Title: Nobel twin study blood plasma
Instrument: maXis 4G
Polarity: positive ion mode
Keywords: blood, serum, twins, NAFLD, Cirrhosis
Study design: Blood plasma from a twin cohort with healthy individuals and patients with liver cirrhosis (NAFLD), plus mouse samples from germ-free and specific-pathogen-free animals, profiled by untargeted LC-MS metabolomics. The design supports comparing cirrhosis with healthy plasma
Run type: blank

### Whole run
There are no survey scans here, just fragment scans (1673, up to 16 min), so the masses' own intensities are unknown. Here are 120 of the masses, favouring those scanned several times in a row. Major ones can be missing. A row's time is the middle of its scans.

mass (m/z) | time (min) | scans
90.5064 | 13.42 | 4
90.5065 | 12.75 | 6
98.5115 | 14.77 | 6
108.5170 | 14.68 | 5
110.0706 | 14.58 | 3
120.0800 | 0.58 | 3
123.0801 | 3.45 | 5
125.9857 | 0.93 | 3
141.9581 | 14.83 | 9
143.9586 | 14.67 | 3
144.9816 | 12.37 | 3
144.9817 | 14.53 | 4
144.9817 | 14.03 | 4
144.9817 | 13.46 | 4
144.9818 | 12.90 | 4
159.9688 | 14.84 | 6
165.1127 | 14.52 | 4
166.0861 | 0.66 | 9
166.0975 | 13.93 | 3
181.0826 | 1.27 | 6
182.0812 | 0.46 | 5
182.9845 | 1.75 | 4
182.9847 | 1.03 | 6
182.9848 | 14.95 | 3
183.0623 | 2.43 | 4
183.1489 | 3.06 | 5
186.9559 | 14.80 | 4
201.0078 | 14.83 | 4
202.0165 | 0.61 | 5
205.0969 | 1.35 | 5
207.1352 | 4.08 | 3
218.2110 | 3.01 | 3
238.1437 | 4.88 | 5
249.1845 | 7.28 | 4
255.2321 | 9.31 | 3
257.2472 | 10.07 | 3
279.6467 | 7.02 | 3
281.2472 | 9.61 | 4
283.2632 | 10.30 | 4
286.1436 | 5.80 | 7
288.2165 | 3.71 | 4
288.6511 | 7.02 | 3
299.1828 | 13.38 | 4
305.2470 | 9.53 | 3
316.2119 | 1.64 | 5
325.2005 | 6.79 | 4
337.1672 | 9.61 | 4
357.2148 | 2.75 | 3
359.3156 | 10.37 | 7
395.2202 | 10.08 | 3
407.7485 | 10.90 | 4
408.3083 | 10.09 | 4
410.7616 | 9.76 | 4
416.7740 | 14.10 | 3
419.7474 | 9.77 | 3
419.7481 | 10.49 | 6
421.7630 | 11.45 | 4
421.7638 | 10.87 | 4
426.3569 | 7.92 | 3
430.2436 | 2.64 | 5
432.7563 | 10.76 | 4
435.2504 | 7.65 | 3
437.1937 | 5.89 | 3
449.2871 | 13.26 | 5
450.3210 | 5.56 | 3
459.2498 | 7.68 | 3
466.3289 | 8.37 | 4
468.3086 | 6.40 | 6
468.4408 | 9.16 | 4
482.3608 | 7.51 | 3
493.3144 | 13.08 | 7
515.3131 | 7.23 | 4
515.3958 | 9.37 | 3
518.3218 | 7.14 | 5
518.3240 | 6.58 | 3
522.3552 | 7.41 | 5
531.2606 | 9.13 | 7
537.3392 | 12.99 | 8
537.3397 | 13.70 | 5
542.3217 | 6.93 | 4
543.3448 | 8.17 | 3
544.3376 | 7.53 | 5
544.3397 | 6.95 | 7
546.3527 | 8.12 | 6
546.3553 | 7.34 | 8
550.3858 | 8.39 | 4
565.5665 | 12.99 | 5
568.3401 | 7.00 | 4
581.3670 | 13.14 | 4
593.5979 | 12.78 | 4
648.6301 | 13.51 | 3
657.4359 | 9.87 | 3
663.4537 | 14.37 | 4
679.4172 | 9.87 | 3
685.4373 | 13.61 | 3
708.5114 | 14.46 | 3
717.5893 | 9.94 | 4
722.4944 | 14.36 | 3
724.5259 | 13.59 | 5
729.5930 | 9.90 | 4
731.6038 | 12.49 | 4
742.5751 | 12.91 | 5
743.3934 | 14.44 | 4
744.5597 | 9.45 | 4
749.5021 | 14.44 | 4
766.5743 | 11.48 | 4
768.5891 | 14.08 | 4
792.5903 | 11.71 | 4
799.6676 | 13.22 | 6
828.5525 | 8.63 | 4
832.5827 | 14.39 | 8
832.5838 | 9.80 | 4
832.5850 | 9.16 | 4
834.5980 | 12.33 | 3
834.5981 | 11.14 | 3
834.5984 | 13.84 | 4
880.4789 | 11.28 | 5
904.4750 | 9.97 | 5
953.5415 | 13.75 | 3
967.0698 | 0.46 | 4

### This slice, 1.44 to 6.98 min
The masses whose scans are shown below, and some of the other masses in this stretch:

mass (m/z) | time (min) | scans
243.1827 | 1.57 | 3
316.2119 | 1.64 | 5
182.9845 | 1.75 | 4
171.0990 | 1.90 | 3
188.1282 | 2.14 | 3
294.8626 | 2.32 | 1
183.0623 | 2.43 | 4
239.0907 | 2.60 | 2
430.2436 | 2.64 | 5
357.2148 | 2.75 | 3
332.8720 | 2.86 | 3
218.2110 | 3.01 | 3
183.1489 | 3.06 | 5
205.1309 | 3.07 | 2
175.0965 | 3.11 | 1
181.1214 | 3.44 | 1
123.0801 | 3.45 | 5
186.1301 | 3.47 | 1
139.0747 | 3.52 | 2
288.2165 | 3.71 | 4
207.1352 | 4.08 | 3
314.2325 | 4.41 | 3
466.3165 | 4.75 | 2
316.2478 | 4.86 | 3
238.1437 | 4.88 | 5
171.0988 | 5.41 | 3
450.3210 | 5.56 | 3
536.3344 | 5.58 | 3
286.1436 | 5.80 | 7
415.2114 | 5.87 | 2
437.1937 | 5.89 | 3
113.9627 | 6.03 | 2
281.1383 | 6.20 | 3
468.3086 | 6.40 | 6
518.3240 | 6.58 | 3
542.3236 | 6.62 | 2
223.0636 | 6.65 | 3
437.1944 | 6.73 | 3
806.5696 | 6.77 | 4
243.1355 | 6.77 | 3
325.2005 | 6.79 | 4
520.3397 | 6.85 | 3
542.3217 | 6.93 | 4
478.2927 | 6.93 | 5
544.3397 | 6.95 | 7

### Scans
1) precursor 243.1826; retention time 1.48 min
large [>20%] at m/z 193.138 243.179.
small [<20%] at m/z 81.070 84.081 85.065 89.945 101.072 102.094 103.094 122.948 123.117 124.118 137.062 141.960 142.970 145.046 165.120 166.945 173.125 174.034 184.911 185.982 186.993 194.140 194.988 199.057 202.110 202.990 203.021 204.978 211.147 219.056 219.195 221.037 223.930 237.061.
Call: Small ions: 84.081 C5H10N+, 81.070 C6H9+. Possible markers: 84.081 (lysine or pipecolate immonium).

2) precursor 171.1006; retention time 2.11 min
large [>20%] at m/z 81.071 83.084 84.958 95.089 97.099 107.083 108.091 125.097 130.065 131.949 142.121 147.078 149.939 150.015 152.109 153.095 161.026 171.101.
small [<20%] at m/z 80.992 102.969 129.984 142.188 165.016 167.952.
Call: Best ion formula, uncertain: C9H15O3+. This ion alone may not settle the call.

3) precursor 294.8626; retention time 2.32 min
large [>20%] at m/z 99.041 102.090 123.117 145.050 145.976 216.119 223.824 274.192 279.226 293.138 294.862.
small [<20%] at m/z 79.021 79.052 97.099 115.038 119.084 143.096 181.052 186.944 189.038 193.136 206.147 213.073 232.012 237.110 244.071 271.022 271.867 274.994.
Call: Unassigned.

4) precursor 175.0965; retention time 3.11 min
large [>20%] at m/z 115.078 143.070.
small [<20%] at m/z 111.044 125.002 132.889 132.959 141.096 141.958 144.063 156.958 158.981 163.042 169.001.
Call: Likely formula C8H14O4 ([M+H]+, ion C8H15O4+). Confidence 0.91.
Fragment ions:
- 111.044 C6H7O2+
- 143.070 C7H11O3+ loss of CH4O
Structure candidates for C8H14O4 [M+H]+, most likely first:
- 41% Dimethyl adipate, COC(=O)CCCCC(=O)OC
- 59% something else

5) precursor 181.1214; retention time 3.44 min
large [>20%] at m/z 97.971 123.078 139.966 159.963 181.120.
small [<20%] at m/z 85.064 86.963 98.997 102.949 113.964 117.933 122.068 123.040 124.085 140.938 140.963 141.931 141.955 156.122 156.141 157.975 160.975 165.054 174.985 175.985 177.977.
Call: Best ion formula, uncertain: C11H17O2+. A better scan would help confirm this. Much of the strong signal is not assigned to this ion.

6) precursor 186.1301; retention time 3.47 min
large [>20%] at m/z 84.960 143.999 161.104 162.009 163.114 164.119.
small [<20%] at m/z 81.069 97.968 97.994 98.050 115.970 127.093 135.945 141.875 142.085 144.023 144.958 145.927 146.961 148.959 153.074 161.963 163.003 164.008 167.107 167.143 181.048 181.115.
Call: Small ions: 81.069 C6H9+.

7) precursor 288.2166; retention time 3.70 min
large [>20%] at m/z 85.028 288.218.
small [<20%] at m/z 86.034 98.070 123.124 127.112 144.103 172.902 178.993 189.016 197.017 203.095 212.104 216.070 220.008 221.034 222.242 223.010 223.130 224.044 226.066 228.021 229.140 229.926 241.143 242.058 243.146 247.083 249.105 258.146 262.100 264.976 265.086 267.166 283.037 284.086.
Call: Ion formula C15H30NO4+; adduct and structure open. Confidence 1.00. Class: Fatty Acyls.
Fragment ions:
- 85.028 C4H5O2+
- 127.112 C8H15O+
- 288.218 C15H30NO4+ precursor

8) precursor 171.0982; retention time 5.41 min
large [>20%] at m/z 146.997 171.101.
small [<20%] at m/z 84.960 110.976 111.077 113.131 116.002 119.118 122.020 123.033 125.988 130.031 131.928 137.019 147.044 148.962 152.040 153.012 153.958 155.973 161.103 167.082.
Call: Neutral losses: C2H4O2 to 111.077.

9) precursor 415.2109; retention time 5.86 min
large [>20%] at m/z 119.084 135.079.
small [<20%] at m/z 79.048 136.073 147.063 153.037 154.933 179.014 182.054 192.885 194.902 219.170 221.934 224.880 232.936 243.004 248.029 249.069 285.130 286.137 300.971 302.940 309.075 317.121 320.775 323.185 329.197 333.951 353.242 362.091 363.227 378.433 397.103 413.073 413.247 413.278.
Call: [M+H]+ of C24H30O6; a weak lead is Dimethyldibenzylidene sorbitol, Cc1ccc(C2OC3COC(c4ccc(C)c(C)c4)OC3C(C(O)CO)O2)cc1C or something close to it. Confidence 0.62.
Fragment ions:
- 119.084 C9H11+
- 135.079 C9H11O+
- 323.185 C18H27O5+ loss of C6H4O
Structure candidates, most likely first:
- 22% Dimethyldibenzylidene sorbitol, Cc1ccc(C2OC3COC(c4ccc(C)c(C)c4)OC3C(C(O)CO)O2)cc1C as [M+H]+
- 14% CCc1ccc(C2OC3COC(c4ccc(CC)cc4)OC3C(C(O)CO)O2)cc1 as [M+H]+
- 11% Schizandrin, COc1cc2c(c(OC)c1OC)-c1c(cc(OC)c(OC)c1OC)CC(C)(O)C(C)C2 as [M+H-H2O]+
- 5% Cc1ccc(C2OC3COC(c4ccc(C)cc4C)OC3C(C(O)CO)O2)c(C)c1 as [M+H]+
- 4% Cc1cccc(C2OC3COC(c4cccc(C)c4C)OC3C(C(O)CO)O2)c1C as [M+H]+
- 44% something else

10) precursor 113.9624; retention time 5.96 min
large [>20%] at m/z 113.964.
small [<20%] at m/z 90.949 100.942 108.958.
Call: Reads as inorganic or metal-containing ion. A better scan would help confirm this. Confidence 0.58.

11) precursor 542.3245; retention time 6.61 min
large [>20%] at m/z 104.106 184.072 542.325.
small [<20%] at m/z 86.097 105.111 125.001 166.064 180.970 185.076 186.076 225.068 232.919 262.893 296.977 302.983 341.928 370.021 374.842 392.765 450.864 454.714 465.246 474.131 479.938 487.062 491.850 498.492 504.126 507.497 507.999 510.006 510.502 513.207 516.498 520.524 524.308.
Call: LPC 20:5, C28H48NO7P, [M+H]+; lysophosphatidylcholine by its class-specific fragments.
Fragment ions:
- 104.106 C5H14NO+
- 166.064 C12H8N+
- 184.072 C5H15NO4P+
- 542.325 C28H49NO7P+ precursor

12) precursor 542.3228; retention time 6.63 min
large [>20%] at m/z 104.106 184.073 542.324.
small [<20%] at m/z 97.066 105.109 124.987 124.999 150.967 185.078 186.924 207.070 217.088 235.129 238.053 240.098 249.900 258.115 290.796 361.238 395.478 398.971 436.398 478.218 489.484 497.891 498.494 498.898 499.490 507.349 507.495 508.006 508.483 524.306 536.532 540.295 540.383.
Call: lysophosphatidylcholine; LPC 20:5; C28H48NO7P; [M+H]+.
Fragment ions:
- 104.106 C5H14NO+
- 124.999 C2H6O4P+
- 184.073 C5H15NO4P+
- 240.098 C8H19NO5P+
- 361.238 C22H33O4+
- 542.324 C28H49NO7P+ precursor

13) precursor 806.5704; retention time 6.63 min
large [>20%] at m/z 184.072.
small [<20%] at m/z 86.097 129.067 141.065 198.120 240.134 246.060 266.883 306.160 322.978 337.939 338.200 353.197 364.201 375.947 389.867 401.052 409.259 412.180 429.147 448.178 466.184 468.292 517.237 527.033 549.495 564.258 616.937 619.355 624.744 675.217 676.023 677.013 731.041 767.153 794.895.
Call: phosphatidylcholine; PC 38:6; C46H80NO8P; [M+H]+.
Fragment ions:
- 86.097 C5H12N+
- 184.072 C5H15NO4P+
- 240.134 C9H23NO4P+
- 353.197 C22H27NO3+•
- 364.201 C20H31NO3P+

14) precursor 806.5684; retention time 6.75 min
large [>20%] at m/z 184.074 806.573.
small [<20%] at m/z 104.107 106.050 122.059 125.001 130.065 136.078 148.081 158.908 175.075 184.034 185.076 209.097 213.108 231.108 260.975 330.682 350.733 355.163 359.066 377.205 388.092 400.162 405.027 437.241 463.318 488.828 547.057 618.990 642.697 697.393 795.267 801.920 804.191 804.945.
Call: Lipid: PC 38:6 (C46H80NO8P, [M+H]+). Only the total of carbons and double bonds is known.
Fragment ions:
- 104.107 C5H14NO+
- 106.050 C3H8NO3+
- 122.059 C7H8NO+
- 130.065 C9H8N+
- 175.075 C11H11O2+
- 359.066 C18H16O6P+
- 377.205 C18H34O6P+
- 463.318 C24H48O6P+
- 806.573 C46H81NO8P+ precursor

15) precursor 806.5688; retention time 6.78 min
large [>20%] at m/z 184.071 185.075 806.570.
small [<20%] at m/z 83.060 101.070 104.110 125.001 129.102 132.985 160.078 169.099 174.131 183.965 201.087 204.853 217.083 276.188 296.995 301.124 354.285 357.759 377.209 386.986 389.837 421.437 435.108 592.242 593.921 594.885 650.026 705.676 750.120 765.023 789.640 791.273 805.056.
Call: Level 3: PC 38:6 | C46H80NO8P | [M+H]+. Only the total of carbons and double bonds is known.
Fragment ions:
- 217.083 C6H18O6P+
- 421.437 C29H57O+
- 806.570 C46H81NO8P+ precursor

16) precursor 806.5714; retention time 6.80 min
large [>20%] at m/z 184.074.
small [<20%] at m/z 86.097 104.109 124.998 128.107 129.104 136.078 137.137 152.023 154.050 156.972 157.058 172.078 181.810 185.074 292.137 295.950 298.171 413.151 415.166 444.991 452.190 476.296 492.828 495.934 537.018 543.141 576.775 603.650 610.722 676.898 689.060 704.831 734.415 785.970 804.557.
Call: Level 3: PC 38:6 | C46H80NO8P | [M+H]+.
Fragment ions:
- 86.097 C5H12N+
- 128.107 C7H14NO+

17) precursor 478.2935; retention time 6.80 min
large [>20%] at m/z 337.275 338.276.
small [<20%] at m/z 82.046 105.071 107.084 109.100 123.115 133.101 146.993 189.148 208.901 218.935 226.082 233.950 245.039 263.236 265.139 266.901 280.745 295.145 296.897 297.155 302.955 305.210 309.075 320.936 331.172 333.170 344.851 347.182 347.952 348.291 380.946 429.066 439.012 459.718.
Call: Lipid: LPE 18:2 (C23H44NO7P, [M+H]+). The chain is known only by its carbons and double bonds.
Fragment ions:
- 107.084 C8H11+
- 109.100 C8H13+
- 133.101 C10H13+
- 189.148 C10H21O3+
- 226.082 C7H17NO5P+
- 263.236 C18H31O+

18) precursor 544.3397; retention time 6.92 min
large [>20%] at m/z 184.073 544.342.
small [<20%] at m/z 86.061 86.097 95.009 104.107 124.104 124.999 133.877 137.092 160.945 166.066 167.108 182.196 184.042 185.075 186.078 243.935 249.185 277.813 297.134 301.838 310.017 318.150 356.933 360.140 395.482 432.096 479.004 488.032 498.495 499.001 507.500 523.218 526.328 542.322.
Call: Lipid: LPC 20:4 (C28H50NO7P, [M+H]+).
Fragment ions:
- 124.999 C2H6O4P+
- 184.073 C5H15NO4P+
- 544.342 C28H51NO7P+ precursor

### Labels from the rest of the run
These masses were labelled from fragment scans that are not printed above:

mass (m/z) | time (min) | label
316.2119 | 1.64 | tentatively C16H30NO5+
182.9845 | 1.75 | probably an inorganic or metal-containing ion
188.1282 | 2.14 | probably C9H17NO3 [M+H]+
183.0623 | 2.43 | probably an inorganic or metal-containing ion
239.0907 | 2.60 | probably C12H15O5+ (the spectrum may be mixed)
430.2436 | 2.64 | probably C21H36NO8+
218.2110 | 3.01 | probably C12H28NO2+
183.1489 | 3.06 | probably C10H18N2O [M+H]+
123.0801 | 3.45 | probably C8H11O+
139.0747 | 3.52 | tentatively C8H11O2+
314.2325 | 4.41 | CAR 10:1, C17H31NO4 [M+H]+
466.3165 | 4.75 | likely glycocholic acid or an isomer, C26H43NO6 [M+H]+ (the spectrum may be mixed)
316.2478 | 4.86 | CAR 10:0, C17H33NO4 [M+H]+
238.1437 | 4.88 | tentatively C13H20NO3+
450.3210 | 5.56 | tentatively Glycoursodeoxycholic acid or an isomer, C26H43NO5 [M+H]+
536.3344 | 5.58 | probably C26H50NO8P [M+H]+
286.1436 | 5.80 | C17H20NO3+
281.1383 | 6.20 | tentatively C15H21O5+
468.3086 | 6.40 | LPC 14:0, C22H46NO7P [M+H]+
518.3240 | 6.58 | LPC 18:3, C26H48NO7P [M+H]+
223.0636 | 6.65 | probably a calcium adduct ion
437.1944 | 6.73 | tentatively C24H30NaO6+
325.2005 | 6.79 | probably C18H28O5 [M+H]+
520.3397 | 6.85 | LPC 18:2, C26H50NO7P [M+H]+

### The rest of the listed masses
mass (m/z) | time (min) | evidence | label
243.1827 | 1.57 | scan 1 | unknown
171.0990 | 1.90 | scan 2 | tentatively C9H15O3+
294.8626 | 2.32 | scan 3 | unknown
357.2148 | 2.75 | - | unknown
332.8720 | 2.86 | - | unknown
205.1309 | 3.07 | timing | probably [M+Na]+ of the molecule that gives 183.1489 (C10H18N2O)
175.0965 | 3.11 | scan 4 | probably C8H14O4 [M+H]+
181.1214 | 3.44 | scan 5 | tentatively C11H17O2+ (the spectrum may be mixed)
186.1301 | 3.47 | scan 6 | unknown
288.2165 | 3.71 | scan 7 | C15H30NO4+
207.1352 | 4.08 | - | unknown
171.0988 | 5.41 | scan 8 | unknown
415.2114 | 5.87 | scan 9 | tentatively Dimethyldibenzylidene sorbitol or an isomer, C24H30O6 [M+H]+
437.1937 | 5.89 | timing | probably [M+Na]+ of the molecule that gives 415.2114 (tentatively Dimethyldibenzylidene sorbitol or an isomer)
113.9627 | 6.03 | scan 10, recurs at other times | probably an inorganic or metal-containing ion (perhaps background, or a peak's tail)
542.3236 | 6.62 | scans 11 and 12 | LPC 20:5, C28H48NO7P [M+H]+
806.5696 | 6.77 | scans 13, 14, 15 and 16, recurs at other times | PC 38:6, C46H80NO8P [M+H]+ (perhaps background, or a peak's tail)
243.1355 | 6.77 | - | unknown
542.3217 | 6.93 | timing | probably [M+Na]+ of the molecule that gives 520.3397 (LPC 18:2)
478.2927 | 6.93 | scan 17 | LPE 18:2, C23H44NO7P [M+H]+
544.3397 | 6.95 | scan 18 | LPC 20:4, C28H50NO7P [M+H]+

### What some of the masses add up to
- At 3.06 min, 2 masses probably come from one molecule, C10H18N2O: 183.1489 [M+H]+ and 205.1309 [M+Na]+.
- At 5.87 min, 2 masses probably come from one molecule, tentatively Dimethyldibenzylidene sorbitol or an isomer (C24H30O6): 415.2114 [M+H]+ and 437.1937 [M+Na]+.
- At 6.85 min, 2 masses probably come from one molecule, LPC 18:2 (C26H50NO7P): 520.3397 [M+H]+ and 542.3217 [M+Na]+.